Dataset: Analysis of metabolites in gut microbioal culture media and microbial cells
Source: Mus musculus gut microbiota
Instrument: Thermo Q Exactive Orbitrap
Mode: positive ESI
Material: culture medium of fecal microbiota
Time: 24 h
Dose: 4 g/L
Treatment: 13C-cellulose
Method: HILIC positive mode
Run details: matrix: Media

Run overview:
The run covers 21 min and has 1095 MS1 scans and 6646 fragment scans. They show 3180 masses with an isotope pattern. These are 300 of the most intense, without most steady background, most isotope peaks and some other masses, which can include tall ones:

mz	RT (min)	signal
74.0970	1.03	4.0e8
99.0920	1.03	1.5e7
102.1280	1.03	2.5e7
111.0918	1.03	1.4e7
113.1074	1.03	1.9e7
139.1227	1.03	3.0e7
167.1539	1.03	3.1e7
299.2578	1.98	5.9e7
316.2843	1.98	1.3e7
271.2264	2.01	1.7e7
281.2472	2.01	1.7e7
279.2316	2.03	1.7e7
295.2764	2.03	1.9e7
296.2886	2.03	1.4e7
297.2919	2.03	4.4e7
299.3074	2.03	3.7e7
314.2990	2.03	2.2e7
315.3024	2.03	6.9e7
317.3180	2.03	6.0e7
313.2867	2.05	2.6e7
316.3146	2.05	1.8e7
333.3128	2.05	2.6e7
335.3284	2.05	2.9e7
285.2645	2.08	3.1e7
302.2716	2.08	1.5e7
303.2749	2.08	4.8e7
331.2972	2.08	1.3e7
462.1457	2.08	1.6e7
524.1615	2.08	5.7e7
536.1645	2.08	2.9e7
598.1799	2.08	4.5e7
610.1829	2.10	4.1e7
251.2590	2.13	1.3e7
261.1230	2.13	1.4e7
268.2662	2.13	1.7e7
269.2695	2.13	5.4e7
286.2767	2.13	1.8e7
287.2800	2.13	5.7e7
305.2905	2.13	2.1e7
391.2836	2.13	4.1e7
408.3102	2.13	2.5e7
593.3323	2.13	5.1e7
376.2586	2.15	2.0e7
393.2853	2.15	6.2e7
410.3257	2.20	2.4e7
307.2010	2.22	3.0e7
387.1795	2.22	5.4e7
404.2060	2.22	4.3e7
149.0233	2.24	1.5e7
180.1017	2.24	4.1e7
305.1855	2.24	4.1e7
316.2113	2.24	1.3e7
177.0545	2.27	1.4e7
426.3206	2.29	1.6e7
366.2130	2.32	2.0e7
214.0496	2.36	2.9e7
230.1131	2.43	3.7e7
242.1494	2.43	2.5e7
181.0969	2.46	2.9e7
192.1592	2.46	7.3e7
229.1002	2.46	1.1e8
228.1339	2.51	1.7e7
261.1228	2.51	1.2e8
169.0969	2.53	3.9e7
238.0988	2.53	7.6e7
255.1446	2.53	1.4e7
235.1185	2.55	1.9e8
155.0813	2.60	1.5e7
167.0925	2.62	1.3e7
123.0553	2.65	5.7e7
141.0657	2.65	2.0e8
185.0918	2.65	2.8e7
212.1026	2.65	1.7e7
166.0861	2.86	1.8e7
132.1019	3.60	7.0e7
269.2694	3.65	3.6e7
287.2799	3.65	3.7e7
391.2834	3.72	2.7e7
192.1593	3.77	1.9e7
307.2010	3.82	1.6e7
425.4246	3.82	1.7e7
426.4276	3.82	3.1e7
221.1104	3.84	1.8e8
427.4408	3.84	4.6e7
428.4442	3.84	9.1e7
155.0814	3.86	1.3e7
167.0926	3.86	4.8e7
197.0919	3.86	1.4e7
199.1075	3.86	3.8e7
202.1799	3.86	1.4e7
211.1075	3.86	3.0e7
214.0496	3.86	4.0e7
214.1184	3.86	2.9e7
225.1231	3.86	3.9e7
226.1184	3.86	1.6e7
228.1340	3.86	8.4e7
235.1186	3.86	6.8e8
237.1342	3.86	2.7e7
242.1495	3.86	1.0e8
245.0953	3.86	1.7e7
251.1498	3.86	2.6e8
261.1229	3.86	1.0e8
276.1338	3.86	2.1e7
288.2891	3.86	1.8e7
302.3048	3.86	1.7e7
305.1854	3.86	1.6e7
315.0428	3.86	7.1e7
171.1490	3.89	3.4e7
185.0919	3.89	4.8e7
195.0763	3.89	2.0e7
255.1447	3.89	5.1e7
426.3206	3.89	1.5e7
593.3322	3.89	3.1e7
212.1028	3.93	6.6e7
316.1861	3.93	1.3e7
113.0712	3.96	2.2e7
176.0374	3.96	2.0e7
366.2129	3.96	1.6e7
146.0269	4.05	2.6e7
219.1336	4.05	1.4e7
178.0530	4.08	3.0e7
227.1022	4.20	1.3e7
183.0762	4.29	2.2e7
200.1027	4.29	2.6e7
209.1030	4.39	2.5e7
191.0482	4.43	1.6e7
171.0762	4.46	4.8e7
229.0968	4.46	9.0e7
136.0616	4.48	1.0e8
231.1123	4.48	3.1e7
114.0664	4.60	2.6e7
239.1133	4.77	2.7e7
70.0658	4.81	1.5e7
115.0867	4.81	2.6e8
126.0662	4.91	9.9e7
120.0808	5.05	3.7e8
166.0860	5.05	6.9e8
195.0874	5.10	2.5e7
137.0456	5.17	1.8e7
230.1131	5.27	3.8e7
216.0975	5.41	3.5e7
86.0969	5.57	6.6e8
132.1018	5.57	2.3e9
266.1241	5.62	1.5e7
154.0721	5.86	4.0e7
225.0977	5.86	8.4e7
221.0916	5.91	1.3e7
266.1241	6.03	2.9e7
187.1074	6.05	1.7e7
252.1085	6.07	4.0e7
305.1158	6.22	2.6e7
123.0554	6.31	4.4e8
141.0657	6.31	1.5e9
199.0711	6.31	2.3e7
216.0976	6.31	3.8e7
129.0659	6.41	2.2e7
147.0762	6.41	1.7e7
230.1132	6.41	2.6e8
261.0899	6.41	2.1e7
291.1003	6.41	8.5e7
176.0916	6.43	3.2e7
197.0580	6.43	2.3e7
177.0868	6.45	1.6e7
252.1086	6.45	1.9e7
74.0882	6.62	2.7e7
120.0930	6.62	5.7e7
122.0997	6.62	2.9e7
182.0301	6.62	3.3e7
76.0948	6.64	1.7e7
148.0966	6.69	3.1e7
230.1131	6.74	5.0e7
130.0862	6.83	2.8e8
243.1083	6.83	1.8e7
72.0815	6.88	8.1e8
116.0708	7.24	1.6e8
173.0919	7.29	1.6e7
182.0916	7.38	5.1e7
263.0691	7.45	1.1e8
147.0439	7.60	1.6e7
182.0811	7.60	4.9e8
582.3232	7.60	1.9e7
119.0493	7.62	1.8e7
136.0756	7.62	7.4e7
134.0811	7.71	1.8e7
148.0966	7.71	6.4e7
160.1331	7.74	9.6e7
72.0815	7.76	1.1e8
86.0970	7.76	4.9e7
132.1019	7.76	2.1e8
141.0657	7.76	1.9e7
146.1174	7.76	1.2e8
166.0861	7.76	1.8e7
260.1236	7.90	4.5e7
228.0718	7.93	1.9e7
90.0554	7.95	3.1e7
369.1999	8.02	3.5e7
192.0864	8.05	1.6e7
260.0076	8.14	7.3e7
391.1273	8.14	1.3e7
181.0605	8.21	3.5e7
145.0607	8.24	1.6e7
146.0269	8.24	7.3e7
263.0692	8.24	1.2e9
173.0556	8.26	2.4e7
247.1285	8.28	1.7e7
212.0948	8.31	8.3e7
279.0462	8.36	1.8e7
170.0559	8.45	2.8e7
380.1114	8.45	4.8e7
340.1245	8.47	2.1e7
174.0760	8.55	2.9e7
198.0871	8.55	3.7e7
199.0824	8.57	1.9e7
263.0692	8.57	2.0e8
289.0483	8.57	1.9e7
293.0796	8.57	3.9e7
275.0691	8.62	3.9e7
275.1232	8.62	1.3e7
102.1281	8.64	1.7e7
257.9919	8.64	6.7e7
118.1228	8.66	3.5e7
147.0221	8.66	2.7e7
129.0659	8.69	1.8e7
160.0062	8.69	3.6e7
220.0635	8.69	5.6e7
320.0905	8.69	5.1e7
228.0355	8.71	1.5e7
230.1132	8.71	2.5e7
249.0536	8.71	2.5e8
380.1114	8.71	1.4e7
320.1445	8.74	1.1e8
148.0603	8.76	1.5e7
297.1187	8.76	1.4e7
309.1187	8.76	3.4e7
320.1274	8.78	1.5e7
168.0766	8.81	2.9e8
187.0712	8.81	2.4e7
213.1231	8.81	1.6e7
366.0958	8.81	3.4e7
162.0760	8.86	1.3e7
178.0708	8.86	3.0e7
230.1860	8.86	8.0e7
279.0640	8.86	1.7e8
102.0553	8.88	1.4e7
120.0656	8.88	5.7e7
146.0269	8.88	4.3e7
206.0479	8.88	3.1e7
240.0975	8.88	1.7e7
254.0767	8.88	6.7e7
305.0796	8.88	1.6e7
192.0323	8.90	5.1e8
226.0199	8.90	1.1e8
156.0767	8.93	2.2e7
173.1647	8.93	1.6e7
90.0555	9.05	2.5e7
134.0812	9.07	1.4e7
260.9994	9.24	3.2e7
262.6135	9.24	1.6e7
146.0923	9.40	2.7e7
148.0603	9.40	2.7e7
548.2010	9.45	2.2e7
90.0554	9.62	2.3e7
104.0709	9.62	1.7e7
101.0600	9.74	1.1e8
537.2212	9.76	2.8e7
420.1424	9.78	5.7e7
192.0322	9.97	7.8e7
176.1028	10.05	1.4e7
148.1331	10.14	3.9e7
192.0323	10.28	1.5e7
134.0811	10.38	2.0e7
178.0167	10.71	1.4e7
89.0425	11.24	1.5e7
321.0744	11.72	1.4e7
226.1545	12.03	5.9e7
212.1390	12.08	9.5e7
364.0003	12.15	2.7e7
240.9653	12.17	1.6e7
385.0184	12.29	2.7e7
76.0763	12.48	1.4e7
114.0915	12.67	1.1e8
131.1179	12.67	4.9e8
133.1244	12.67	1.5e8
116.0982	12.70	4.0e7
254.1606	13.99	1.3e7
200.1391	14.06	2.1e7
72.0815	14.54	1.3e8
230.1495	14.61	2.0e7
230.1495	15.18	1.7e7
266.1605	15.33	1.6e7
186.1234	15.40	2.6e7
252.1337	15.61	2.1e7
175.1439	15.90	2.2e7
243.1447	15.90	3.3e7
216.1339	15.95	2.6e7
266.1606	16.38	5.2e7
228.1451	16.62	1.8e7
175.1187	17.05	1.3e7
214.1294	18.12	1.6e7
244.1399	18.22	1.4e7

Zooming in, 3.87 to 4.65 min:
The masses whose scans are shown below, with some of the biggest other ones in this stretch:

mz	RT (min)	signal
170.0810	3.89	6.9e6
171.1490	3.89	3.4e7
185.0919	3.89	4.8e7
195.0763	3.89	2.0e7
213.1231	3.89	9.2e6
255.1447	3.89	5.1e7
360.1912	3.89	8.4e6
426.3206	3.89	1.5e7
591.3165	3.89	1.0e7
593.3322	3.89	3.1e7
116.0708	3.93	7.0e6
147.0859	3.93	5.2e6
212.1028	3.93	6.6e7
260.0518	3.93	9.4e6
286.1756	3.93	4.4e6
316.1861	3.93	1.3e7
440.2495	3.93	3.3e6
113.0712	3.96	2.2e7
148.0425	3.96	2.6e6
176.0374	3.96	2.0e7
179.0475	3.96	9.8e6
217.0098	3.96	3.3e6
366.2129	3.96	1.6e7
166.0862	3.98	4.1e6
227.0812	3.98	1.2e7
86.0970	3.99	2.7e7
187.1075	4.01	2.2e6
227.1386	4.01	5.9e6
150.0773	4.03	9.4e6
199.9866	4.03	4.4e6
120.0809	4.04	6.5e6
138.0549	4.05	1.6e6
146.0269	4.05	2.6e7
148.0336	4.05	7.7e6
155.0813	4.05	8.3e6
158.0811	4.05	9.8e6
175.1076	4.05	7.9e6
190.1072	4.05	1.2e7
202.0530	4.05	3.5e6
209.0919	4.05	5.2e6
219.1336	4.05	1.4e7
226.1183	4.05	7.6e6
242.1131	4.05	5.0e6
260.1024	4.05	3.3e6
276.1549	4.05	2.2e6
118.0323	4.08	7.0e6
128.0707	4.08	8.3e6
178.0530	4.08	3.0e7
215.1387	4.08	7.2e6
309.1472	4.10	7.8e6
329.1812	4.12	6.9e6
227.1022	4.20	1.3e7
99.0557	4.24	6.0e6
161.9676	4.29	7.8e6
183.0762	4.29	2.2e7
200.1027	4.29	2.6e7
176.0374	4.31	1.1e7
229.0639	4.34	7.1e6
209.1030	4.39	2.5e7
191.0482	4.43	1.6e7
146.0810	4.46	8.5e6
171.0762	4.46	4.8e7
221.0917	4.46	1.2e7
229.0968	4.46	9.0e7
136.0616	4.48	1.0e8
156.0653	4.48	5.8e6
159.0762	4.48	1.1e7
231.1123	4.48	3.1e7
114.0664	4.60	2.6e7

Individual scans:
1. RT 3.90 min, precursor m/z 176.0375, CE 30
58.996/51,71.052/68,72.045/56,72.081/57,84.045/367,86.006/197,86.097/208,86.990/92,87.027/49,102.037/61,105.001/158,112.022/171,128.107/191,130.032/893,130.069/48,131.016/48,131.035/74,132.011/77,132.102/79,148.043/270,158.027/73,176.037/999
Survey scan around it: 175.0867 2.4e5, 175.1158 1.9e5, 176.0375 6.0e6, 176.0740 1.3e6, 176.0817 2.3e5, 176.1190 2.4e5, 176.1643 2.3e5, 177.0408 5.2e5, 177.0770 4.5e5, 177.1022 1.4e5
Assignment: The ion is C6H10NO3S+. Confidence 1.00. Class: Carboxylic acids and derivatives.
Assigned peaks:
- 58.996 C2H3S+ loss of C4H7NO3
- 72.045 C3H6NO+ loss of C3H4O2S
- 72.081 C4H10N+ loss of C2O3S
- 84.045 C4H6NO+ loss of C2H4O2S
- 86.006 C3H4NS+ loss of C3H6O3
- 86.990 C3H3OS+ loss of C3H7NO2
- 87.027 C4H7S+ loss of C2H3NO3
- 102.037 C4H8NS+ loss of C2H2O3
- 105.001 C3H5O2S+ loss of C3H5NO
- 112.022 C5H6NS+ loss of CH2O2 + H2O
- 130.032 C5H8NOS+ loss of CH2O2
- 131.016 C5H7O2S+ loss of CH3NO
- 132.011 C4H6NO2S+ loss of C2H4O
- 148.043 C5H10NO2S+ loss of CO
- 158.027 C6H8NO2S+ loss of H2O
- 176.037 C6H10NO3S+ precursor

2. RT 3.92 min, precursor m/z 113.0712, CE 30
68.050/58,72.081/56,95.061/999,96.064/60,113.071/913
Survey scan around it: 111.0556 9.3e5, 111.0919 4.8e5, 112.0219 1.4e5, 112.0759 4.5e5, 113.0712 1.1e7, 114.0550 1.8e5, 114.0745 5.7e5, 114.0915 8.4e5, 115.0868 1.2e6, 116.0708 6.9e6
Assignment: Ion C5H9N2O+, likely [M+H]+ of C5H8N2O; structure open. Confidence 0.97. Class: Azoles.
Structure candidates for C5H8N2O [M+H]+, most likely first:
- OCCc1c[nH]cn1, p=25%
- none of these, p=75%
Assigned peaks:
- 68.050 C4H6N+ loss of CH3NO
- 95.061 C5H7N2+ loss of H2O
- 113.071 C5H9N2O+ precursor

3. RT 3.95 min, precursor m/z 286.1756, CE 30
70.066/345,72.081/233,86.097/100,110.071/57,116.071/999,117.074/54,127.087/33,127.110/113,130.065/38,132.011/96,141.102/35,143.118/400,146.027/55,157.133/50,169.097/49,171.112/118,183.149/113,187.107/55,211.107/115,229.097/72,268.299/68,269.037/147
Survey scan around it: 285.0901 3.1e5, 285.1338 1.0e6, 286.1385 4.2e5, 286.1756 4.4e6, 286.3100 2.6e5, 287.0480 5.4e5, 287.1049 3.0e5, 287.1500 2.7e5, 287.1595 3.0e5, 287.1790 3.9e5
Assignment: Ion C13H24N3O4+, likely [M+H]+ of C13H23N3O4; structure open. Confidence 0.94. Class: Carboxylic acids and derivatives.
Structure candidates for C13H23N3O4 [M+H]+, most likely first:
- Ala-Val-Pro, CC(N)C(=O)NC(C(=O)N1CCCC1C(=O)O)C(C)C, p=51%
- Val-Ala-Pro, CC(NC(=O)C(N)C(C)C)C(=O)N1CCCC1C(=O)O, p=4%
- CC(C)CC(N)C(=O)NCC(=O)N1CCCC1C(=O)O, p=4%
- none of these, p=41%
Assigned peaks:
- 70.066 C4H8N+
- 72.081 C4H10N+
- 86.097 C5H12N+
- 110.071 C5H8N3+ loss of C8H16O4
- 116.071 C5H10NO2+ loss of C8H14N2O2
- 143.118 C7H15N2O+ loss of C6H9NO3
- 157.133 C8H17N2O+ loss of C5H7NO3
- 169.097 C8H13N2O2+ loss of C5H11NO2
- 171.112 C8H15N2O2+ loss of C5H9NO2
- 183.149 C10H19N2O+ loss of C3H5NO3
- 187.107 C8H15N2O3+ loss of C5H9NO
- 211.107 C10H15N2O3+ loss of C3H9NO

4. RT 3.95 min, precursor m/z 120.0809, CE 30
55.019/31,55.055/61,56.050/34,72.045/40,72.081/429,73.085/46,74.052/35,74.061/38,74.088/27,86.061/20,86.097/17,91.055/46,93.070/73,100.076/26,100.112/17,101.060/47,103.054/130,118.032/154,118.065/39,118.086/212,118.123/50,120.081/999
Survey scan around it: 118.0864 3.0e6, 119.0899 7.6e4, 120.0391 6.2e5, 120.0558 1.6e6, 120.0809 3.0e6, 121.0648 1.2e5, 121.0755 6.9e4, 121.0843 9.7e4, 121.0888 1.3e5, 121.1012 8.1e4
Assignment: The ion is C8H10N+. This scan alone may not settle the call.

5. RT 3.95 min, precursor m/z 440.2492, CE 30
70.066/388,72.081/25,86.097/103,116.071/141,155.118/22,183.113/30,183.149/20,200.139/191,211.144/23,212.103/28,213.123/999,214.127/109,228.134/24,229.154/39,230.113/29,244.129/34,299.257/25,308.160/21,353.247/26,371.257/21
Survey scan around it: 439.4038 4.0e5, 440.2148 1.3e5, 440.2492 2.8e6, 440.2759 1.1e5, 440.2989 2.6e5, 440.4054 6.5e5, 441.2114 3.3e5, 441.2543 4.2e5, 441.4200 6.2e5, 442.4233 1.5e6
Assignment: Ion C20H34N5O6+, likely [M+H]+ of C20H33N5O6; structure open. Confidence 0.97. Class: Polypeptides.
Structure candidates for C20H33N5O6 [M+H]+, most likely first:
- CCC(C)C(NC(=O)C(N)CC(N)=O)C(=O)N1CCCC1C(=O)N1CCCC1C(=O)O (in silico), p=15%
- none of these, p=85%
Assigned peaks:
- 70.066 C4H8N+
- 86.097 C5H12N+
- 116.071 C5H10NO2+
- 200.139 C9H18N3O2+
- 213.123 C10H17N2O3+

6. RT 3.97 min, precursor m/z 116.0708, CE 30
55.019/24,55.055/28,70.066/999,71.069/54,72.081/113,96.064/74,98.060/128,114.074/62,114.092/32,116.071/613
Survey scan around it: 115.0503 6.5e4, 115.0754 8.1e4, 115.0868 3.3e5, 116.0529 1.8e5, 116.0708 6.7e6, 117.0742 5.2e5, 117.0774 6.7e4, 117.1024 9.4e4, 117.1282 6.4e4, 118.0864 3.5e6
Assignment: The ion is C5H10NO2+. Confidence 1.00. Class: Carboxylic acids and derivatives. Possibly formed in the source.
Assigned peaks:
- 70.066 C4H8N+ loss of CH2O2
- 72.081 C4H10N+ loss of CO2
- 98.060 C5H8NO+ loss of H2O
- 116.071 C5H10NO2+ precursor

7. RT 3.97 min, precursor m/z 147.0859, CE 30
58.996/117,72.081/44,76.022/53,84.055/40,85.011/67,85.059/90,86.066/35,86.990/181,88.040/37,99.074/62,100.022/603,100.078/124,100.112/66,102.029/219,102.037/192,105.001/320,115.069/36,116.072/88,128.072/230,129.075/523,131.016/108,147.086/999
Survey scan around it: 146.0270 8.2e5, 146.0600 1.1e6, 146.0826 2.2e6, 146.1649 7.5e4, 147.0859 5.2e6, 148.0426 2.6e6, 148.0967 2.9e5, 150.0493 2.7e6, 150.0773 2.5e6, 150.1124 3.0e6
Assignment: Precursor loses H2O to 129.075, C2H7N to 102.029. Fragments with one fitting formula: 84.055 C3H6N3+. No confident formula. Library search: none.

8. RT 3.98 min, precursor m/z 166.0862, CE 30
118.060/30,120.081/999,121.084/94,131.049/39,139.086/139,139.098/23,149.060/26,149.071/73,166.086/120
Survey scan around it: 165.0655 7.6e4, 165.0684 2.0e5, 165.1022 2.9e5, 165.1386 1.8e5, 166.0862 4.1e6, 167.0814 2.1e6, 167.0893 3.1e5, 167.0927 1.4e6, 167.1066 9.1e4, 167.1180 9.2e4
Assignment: The ion is C9H12NO2+. Confidence 1.00. Class: Carboxylic acids and derivatives. Possibly formed in the source.
Assigned peaks:
- 120.081 C8H10N+ loss of CH2O2
- 166.086 C9H12NO2+ precursor

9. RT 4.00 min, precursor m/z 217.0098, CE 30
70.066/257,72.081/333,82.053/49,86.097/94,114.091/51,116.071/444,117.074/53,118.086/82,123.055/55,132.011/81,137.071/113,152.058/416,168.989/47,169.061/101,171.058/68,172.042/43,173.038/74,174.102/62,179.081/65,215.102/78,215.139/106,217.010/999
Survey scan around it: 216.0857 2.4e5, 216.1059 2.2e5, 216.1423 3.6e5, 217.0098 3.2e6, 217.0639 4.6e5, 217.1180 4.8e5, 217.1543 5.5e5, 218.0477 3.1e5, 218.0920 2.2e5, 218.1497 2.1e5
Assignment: No confident formula. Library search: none.

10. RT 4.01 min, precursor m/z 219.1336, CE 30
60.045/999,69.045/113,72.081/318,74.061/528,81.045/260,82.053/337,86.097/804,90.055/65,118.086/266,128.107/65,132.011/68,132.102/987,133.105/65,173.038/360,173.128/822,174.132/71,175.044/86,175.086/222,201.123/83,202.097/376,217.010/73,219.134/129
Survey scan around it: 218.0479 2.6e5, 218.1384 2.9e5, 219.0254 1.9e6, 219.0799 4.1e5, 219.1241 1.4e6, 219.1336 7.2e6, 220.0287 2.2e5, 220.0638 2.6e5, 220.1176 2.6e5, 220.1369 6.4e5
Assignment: Ion C9H19N2O4+, likely [M+H]+ of C9H18N2O4; structure open. Confidence 0.94. Class: Carboxylic acids and derivatives.
Assigned peaks:
- 60.045 C2H6NO+ loss of C7H13NO3
- 69.045 C3H5N2+ loss of C6H14O4
- 72.081 C4H10N+ loss of C5H9NO4
- 74.061 C3H8NO+ loss of C6H11NO3
- 81.045 C4H5N2+
- 86.097 C5H12N+ loss of C4H7NO4
- 90.055 C3H8NO2+ loss of C6H11NO2
- 118.086 C5H12NO2+ loss of C4H7NO2
- 128.107 C7H14NO+ loss of C2H5NO3
- 132.102 C6H14NO2+ loss of C3H5NO2
- 173.128 C8H17N2O2+ loss of CH2O2
- 201.123 C9H17N2O3+ loss of H2O
- 219.134 C9H19N2O4+ precursor

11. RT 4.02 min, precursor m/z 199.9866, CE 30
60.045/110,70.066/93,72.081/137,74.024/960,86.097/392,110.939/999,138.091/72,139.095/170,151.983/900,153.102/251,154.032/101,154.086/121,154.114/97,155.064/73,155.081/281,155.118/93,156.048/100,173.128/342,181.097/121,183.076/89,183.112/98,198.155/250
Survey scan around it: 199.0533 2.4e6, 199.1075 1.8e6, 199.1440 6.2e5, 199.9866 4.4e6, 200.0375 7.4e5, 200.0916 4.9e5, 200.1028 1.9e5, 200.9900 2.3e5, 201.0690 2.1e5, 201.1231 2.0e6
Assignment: Ion formula probably C4H10NO2S3+. This spectrum alone may not be enough to confirm it. Confidence 0.69.
Structure candidates for C4H9NO2S3 [M+H]+, most likely first:
- CSSSCC(N)C(=O)O (in silico), p=13%
- none of these, p=87%
Assigned peaks:
- 60.045 C2H6NO+ loss of C2H4OS3
- 70.066 C4H8N+ loss of H2O2S3
- 72.081 C4H10N+ loss of O2S3
- 74.024 C2H4NO2+ loss of C2H6S3
- 110.939 CH3S3+ loss of C3H7NO2
- 151.983 C3H6NO2S2+ loss of CH4S

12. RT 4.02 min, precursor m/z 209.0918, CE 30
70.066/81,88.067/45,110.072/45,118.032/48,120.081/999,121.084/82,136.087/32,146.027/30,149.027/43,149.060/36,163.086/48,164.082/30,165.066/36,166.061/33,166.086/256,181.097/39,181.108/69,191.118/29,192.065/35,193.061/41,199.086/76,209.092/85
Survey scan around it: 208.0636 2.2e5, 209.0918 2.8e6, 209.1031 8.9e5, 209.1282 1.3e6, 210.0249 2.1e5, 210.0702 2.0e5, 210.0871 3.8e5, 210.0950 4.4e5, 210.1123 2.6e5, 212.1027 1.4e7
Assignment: Likely N-carbamoylphenylalanine, NC(=O)NC(Cc1ccccc1)C(=O)O (C10H12N2O3, [M+H]+). Confidence 0.71. Class: Carboxylic acids and derivatives.
Structure candidates for C10H12N2O3 [M+H]+, most likely first:
- N-carbamoylphenylalanine, NC(=O)NC(Cc1ccccc1)C(=O)O, p=71%
- none of these, p=29%
Assigned peaks:
- 70.066 C4H8N+ loss of C6H5NO3
- 120.081 C8H10N+ phenylalanine immonium
- 163.086 C9H11N2O+ loss of CH2O2
- 166.086 C9H12NO2+ loss of HNCO
- 193.061 C9H9N2O3+ loss of CH4
- 209.092 C10H13N2O3+ precursor

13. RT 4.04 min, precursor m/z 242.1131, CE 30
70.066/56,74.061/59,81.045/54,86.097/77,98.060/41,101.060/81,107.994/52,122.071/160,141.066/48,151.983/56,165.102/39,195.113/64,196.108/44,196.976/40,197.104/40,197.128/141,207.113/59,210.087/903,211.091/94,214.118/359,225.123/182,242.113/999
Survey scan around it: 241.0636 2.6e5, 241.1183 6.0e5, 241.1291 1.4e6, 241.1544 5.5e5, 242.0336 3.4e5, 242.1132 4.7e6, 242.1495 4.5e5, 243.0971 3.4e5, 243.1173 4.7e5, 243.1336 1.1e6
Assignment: Ion C10H16N3O4+, likely [M+H]+ of C10H15N3O4; structure open. Confidence 0.79.
Assigned peaks:
- 70.066 C4H8N+ loss of C6H8N2O4
- 74.061 C3H8NO+ loss of C7H8N2O3
- 81.045 C4H5N2+ loss of C6H11NO4
- 86.097 C5H12N+ loss of C5H4N2O4
- 98.060 C5H8NO+ loss of C5H8N2O3
- 101.060 C5H9O2+ loss of C5H7N3O2
- 122.071 C6H8N3+ loss of C4H8O4
- 141.066 C6H9N2O2+ loss of C4H7NO2
- 165.102 C9H13N2O+ loss of CH3NO3
- 196.108 C9H14N3O2+ loss of CH2O2
- 210.087 C9H12N3O3+ loss of CH4O
- 214.118 C9H16N3O3+ loss of CO
- 242.113 C10H16N3O4+ precursor

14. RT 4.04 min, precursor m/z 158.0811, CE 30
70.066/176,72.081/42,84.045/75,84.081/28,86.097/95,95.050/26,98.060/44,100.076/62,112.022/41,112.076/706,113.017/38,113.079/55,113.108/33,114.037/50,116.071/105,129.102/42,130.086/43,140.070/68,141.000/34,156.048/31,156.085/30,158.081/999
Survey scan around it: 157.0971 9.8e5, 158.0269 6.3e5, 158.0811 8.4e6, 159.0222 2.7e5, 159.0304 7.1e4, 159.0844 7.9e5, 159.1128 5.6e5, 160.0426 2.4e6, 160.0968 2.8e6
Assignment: Ion C7H12NO3+, likely [M+H]+ of C7H11NO3; structure open. Confidence 0.95.
Assigned peaks:
- 70.066 C4H8N+ loss of C3H4O3
- 72.081 C4H10N+ loss of C3H2O3
- 84.045 C4H6NO+ loss of C3H6O2
- 84.081 C5H10N+ loss of C2H2O3
- 86.097 C5H12N+ loss of C2O3
- 98.060 C5H8NO+ loss of C2H4O2
- 100.076 C5H10NO+ loss of C2H2O2
- 112.076 C6H10NO+ loss of CH2O2
- 116.071 C5H10NO2+ loss of C2H2O
- 130.086 C6H12NO2+ loss of CO
- 140.070 C7H10NO2+ loss of H2O
- 158.081 C7H12NO3+ precursor

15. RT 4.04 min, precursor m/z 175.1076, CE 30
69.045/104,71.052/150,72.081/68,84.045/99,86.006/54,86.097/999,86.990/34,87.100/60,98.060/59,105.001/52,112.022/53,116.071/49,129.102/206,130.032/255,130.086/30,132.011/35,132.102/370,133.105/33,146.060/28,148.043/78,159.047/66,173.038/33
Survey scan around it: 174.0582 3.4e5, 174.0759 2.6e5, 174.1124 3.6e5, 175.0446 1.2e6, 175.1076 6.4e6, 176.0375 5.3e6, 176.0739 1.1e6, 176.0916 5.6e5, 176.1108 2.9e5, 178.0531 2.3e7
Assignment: Elutes with scan 14, and the two masses fit one molecule, C7H11NO3, as [M+H]+ there and [M+NH4]+ here. The ion is then C7H15N2O3+.
Assigned peaks:
- 69.045 C3H5N2+ loss of C4H10O3
- 72.081 C4H10N+ loss of C3H5NO3
- 84.045 C4H6NO+ loss of C3H9NO2
- 86.097 C5H12N+ loss of C2H3NO3
- 98.060 C5H8NO+ loss of C2H7NO2
- 116.071 C5H10NO2+ loss of C2H5NO
- 129.102 C6H13N2O+ loss of CH2O2
- 132.102 C6H14NO2+ loss of HNCO

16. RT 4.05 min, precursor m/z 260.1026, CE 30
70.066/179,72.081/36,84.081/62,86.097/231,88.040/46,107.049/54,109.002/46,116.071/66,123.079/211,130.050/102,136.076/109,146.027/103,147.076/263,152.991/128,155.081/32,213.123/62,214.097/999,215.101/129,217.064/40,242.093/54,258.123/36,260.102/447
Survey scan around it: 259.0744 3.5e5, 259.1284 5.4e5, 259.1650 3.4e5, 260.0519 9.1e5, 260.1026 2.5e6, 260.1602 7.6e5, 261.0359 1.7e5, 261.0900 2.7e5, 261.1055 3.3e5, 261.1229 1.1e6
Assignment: Ion C13H14N3O3+, likely [M+H]+ of C13H13N3O3; structure open. Confidence 0.79.
Assigned peaks:
- 70.066 C4H8N+ loss of C9H6N2O3
- 84.081 C5H10N+ loss of C8H4N2O3
- 88.040 C3H6NO2+ loss of C10H8N2O
- 107.049 C7H7O+ loss of C6H7N3O2
- 116.071 C5H10NO2+ loss of C8H4N2O
- 123.079 C6H9N3+•
- 130.050 C5H8NO3+ loss of C8H6N2
- 136.076 C8H10NO+ loss of C5H4N2O2
- 214.097 C12H12N3O+ loss of CH2O2
- 242.093 C13H12N3O2+ loss of H2O
- 260.102 C13H14N3O3+ precursor

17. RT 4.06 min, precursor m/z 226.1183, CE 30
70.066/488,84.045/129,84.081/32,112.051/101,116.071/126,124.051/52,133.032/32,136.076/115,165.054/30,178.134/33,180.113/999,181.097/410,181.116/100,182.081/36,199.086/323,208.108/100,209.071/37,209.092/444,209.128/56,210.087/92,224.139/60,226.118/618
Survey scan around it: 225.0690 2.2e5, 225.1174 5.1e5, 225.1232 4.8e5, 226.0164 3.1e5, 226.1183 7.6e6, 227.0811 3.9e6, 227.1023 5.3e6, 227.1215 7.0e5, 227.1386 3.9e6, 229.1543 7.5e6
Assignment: Comes out with scan 12, and together they fit one molecule, C10H12N2O3, as [M+H]+ there and [M+NH4]+ here. That would make the ion C10H16N3O3+.
Assigned peaks:
- 70.066 C4H8N+ loss of C6H8N2O3
- 84.045 C4H6NO+ loss of C6H10N2O2
- 112.051 C4H6N3O+ loss of C6H10O2
- 116.071 C5H10NO2+ loss of C5H6N2O
- 124.051 C5H6N3O+ loss of C5H10O2
- 136.076 C8H10NO+ loss of C2H6N2O2
- 180.113 C9H14N3O+ loss of CH2O2
- 181.097 C9H13N2O2+ loss of CH3NO
- 208.108 C10H14N3O2+ loss of H2O
- 209.092 C10H13N2O3+ loss of NH3
- 210.087 C9H12N3O3+ loss of CH4
- 226.118 C10H16N3O3+ precursor

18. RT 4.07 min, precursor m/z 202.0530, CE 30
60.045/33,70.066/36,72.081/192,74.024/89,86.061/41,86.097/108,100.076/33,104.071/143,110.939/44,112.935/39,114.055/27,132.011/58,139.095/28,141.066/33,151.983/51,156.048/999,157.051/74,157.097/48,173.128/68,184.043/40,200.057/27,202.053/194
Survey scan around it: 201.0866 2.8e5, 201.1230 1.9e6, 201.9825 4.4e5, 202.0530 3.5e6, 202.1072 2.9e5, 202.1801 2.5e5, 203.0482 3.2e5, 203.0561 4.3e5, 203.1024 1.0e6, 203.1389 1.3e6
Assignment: Ion formula probably C8H12NO3S+. Confidence 0.78.
Assigned peaks:
- 72.081 C4H10N+ loss of C4H2O3S
- 74.024 C2H4NO2+ loss of C6H8OS
- 86.061 C4H8NO+ loss of C4H4O2S
- 86.097 C5H12N+ loss of C3O3S
- 104.071 C4H10NO2+ loss of C4H2OS
- 132.011 C4H6NO2S+ loss of C4H6O
- 156.048 C7H10NOS+ loss of CH2O2
- 184.043 C8H10NO2S+ loss of H2O
- 202.053 C8H12NO3S+ precursor

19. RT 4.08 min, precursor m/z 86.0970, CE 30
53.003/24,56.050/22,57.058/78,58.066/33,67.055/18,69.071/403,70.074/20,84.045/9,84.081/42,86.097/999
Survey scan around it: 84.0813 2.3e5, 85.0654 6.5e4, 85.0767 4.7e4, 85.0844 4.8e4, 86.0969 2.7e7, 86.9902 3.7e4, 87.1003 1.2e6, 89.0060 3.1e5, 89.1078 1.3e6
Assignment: Ion C5H12N+, likely [M+H]+ of C5H11N; structure open. Confidence 0.81.
Assigned peaks:
- 56.050 C3H6N+ loss of C2H6
- 58.066 C3H8N+ loss of C2H4
- 69.071 C5H9+ loss of NH3
- 86.097 C5H12N+ precursor

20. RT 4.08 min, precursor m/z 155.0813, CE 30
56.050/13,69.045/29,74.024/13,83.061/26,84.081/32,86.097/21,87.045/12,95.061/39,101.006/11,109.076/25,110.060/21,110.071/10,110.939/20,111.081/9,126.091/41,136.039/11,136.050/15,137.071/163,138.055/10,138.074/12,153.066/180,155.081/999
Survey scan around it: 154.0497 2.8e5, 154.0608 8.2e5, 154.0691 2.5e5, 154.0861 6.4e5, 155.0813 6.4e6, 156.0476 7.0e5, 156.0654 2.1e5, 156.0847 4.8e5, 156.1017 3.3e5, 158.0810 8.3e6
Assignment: The ion is C7H11N2O2+. Confidence 1.00.
Assigned peaks:
- 56.050 C3H6N+ loss of C4H5NO2
- 69.045 C3H5N2+ loss of C4H6O2
- 74.024 C2H4NO2+ loss of C5H7N
- 83.061 C4H7N2+ loss of C3H4O2
- 84.081 C5H10N+ loss of C2HNO2
- 87.045 C4H7O2+ loss of C3H4N2
- 95.061 C5H7N2+ loss of C2H4O2
- 109.076 C6H9N2+ loss of CH2O2
- 110.060 C6H8NO+ loss of CH3NO
- 137.071 C7H9N2O+ loss of H2O
- 138.055 C7H8NO2+ loss of NH3
- 155.081 C7H11N2O2+ precursor

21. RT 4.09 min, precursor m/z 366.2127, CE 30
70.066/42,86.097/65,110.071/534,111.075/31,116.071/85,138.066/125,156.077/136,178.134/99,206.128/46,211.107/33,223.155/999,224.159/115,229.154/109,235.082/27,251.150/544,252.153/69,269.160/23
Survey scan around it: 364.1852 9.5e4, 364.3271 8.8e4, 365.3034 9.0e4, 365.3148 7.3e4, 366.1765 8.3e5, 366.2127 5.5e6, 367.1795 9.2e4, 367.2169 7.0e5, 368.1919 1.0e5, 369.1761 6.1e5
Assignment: Tentatively CC(C)CC(NC(=O)C(N)Cc1cnc[nH]1)C(=O)N1CCCC1C(=O)O or a related isomer (C17H27N5O4, [M+H]+). Confidence 0.52. Class: Carboxylic acids and derivatives.
Structure candidates for C17H27N5O4 [M+H]+, most likely first:
- CC(C)CC(NC(=O)C(N)Cc1cnc[nH]1)C(=O)N1CCCC1C(=O)O, p=28%
- CCC(C)C(NC(=O)C(N)Cc1cnc[nH]1)C(=O)N1CCCC1C(=O)O, p=16%
- none of these, p=56%
Assigned peaks:
- 70.066 C4H8N+
- 86.097 C5H12N+
- 110.071 C5H8N3+
- 116.071 C5H10NO2+
- 138.066 C6H8N3O+
- 156.077 C6H10N3O2+
- 178.134 C10H16N3+ loss of C7H12N2O4
- 206.128 C11H16N3O+ loss of C6H12N2O3
- 223.155 C11H19N4O+ loss of C6H9NO3
- 229.154 C11H21N2O3+ loss of C6H7N3O
- 251.150 C12H19N4O2+ loss of C5H9NO2

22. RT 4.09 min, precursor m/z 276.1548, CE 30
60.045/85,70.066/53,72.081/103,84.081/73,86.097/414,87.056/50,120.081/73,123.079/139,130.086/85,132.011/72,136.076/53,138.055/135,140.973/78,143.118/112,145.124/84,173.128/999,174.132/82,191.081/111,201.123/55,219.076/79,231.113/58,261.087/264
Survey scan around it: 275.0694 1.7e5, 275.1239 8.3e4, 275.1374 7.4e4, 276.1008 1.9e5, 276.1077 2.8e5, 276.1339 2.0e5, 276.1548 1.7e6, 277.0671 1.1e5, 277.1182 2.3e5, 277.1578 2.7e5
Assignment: Ion C11H22N3O5+, likely [M+H]+ of C11H21N3O5; structure open. Confidence 0.91.
Assigned peaks:
- 60.045 C2H6NO+
- 70.066 C4H8N+
- 72.081 C4H10N+
- 84.081 C5H10N+ loss of C6H12N2O5
- 86.097 C5H12N+ loss of C6H10N2O5
- 87.056 C3H7N2O+ loss of C8H15NO4
- 120.081 C8H10N+
- 123.079 C6H9N3+•
- 130.086 C6H12NO2+ loss of C5H10N2O3
- 136.076 C8H10NO+
- 138.055 C7H8NO2+
- 143.118 C7H15N2O+ loss of C4H7NO4
- 173.128 C8H17N2O2+ loss of C3H5NO3
- 191.081 C10H11N2O2+
- 201.123 C9H17N2O3+ loss of C2H5NO2

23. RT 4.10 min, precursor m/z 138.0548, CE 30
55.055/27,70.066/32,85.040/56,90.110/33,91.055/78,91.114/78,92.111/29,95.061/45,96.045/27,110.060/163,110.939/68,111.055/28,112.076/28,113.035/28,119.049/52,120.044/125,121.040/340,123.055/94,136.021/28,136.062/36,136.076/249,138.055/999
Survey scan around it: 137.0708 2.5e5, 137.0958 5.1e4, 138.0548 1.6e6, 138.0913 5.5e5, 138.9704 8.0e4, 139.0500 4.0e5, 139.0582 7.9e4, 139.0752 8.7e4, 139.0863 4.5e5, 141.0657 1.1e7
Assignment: The ion is C7H8NO2+.

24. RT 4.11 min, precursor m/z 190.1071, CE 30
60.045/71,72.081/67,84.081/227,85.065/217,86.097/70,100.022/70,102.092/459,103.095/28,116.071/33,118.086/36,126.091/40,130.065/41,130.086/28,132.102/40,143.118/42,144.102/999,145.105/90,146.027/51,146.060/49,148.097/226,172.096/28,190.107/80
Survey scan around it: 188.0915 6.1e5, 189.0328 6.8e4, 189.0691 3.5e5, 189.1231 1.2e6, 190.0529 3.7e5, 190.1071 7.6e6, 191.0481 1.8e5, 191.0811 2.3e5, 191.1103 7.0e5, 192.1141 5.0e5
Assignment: The ion is C8H16NO4+. Confidence 1.00. Class: Carboxylic acids and derivatives.
Assigned peaks:
- 60.045 C2H6NO+ loss of C6H10O3
- 72.081 C4H10N+ loss of C4H6O4
- 84.081 C5H10N+ loss of C3H6O4
- 85.065 C5H9O+ loss of C3H7NO3
- 86.097 C5H12N+ loss of C3H4O4
- 102.092 C5H12NO+ loss of C3H4O3
- 144.102 C7H14NO2+ loss of CH2O2
- 148.097 C6H14NO3+ loss of C2H2O
- 190.107 C8H16NO4+ precursor

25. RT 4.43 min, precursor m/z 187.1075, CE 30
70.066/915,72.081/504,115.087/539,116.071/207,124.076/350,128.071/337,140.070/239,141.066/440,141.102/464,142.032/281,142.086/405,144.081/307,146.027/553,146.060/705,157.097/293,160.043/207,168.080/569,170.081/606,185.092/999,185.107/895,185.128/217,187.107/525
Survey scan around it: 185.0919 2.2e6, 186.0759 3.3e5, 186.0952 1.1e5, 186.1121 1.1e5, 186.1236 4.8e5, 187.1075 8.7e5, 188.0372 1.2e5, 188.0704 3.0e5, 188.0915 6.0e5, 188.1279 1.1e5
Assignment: The ion is C8H15N2O3+. Confidence 0.98.
Assigned peaks:
- 70.066 C4H8N+ loss of C4H7NO3
- 72.081 C4H10N+ loss of C4H5NO3
- 115.087 C5H11N2O+ loss of C3H4O2
- 116.071 C5H10NO2+ loss of C3H5NO
- 124.076 C7H10NO+ loss of CH5NO2
- 128.071 C6H10NO2+ loss of C2H5NO
- 140.070 C7H10NO2+ loss of CH5NO
- 141.066 C6H9N2O2+ loss of C2H6O
- 141.102 C7H13N2O+ loss of CH2O2
- 142.086 C7H12NO2+ loss of CH3NO
- 157.097 C7H13N2O2+ loss of CH2O
- 170.081 C8H12NO3+ loss of NH3
- 187.107 C8H15N2O3+ precursor

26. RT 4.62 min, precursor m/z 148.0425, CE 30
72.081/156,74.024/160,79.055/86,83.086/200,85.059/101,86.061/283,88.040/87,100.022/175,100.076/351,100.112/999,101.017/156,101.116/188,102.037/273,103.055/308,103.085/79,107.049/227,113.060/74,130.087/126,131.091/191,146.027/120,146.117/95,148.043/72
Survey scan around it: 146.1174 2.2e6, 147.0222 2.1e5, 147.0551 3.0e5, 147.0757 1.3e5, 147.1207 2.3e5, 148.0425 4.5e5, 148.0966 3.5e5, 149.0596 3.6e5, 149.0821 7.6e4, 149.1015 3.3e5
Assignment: Ion formula probably C5H10NO2S+. Much of the strong signal is not assigned to this ion.

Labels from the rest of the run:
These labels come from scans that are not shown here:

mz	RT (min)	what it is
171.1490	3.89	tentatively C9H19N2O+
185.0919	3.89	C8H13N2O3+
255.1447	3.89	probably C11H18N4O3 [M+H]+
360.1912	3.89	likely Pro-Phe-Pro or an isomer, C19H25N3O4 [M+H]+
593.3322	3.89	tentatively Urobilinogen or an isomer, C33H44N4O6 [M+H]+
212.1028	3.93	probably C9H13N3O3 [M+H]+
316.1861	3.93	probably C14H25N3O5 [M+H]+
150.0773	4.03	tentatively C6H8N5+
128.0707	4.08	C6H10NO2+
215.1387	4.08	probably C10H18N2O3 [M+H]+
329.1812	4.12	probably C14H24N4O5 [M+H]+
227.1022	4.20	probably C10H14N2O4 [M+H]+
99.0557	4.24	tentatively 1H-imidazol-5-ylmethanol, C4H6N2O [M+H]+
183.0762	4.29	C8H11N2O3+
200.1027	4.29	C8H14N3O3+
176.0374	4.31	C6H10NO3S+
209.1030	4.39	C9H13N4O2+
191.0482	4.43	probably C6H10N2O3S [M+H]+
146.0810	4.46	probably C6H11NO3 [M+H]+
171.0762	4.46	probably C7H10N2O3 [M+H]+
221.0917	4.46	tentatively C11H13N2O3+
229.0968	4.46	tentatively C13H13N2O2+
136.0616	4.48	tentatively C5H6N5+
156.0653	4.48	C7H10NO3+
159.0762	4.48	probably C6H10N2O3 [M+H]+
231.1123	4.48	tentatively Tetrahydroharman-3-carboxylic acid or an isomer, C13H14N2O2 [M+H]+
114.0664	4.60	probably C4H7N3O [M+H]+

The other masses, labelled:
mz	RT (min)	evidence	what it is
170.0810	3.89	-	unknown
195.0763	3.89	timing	probably [M+H-NH3]+ of the molecule that gives 212.1028 (C9H13N3O3)
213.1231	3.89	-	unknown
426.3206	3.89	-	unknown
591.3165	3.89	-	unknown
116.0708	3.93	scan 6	C5H10NO2+
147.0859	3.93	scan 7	unknown
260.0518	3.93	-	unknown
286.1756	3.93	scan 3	probably C13H23N3O4 [M+H]+
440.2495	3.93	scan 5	probably C20H33N5O6 [M+H]+
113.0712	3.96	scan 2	probably C5H8N2O [M+H]+
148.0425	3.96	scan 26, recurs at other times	tentatively C5H10NO2S+ (the spectrum may be mixed) (perhaps background, or a peak's tail)
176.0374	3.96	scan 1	C6H10NO3S+
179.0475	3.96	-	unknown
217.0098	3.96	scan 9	unknown
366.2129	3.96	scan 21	tentatively CC(C)CC(NC(=O)C(N)Cc1cnc[nH]1)C(=O)N1CCCC1C(=O)O or an isomer, C17H27N5O4 [M+H]+
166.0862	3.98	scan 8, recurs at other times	C9H12NO2+ (perhaps background, or a peak's tail)
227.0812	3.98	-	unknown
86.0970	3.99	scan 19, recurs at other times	probably C5H11N [M+H]+ (perhaps background, or a peak's tail)
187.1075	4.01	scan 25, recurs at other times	C8H15N2O3+ (perhaps background, or a peak's tail)
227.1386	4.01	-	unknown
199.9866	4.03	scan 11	tentatively C4H10NO2S3+
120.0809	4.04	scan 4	probably C8H10N+
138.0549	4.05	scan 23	probably C7H8NO2+
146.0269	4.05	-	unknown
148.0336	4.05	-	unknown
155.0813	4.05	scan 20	C7H11N2O2+
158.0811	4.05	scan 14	probably C7H11NO3 [M+H]+
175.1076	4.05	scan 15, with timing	probably [M+NH4]+ of the molecule that gives 158.0811 (C7H11NO3)
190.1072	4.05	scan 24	C8H16NO4+
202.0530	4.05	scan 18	tentatively C8H12NO3S+
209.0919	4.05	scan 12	likely N-carbamoylphenylalanine, C10H12N2O3 [M+H]+
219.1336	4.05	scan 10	probably C9H18N2O4 [M+H]+
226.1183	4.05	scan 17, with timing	probably [M+NH4]+ of the molecule that gives 209.0919 (likely N-carbamoylphenylalanine)
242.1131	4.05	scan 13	probably C10H15N3O4 [M+H]+
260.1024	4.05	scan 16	probably C13H13N3O3 [M+H]+
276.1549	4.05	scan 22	probably C11H21N3O5 [M+H]+
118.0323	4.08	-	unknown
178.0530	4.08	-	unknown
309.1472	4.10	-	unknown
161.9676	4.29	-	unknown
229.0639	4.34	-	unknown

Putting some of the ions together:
- At 3.93 min, 2 masses probably come from one molecule, C9H13N3O3: 212.1028 [M+H]+ and 195.0763 [M+H-NH3]+.
- At 4.05 min, 2 masses probably come from one molecule, likely N-carbamoylphenylalanine (C10H12N2O3): 209.0919 [M+H]+ and 226.1183 [M+NH4]+.
- At 4.05 min, 2 masses probably come from one molecule, C7H11NO3: 158.0811 [M+H]+ and 175.1076 [M+NH4]+.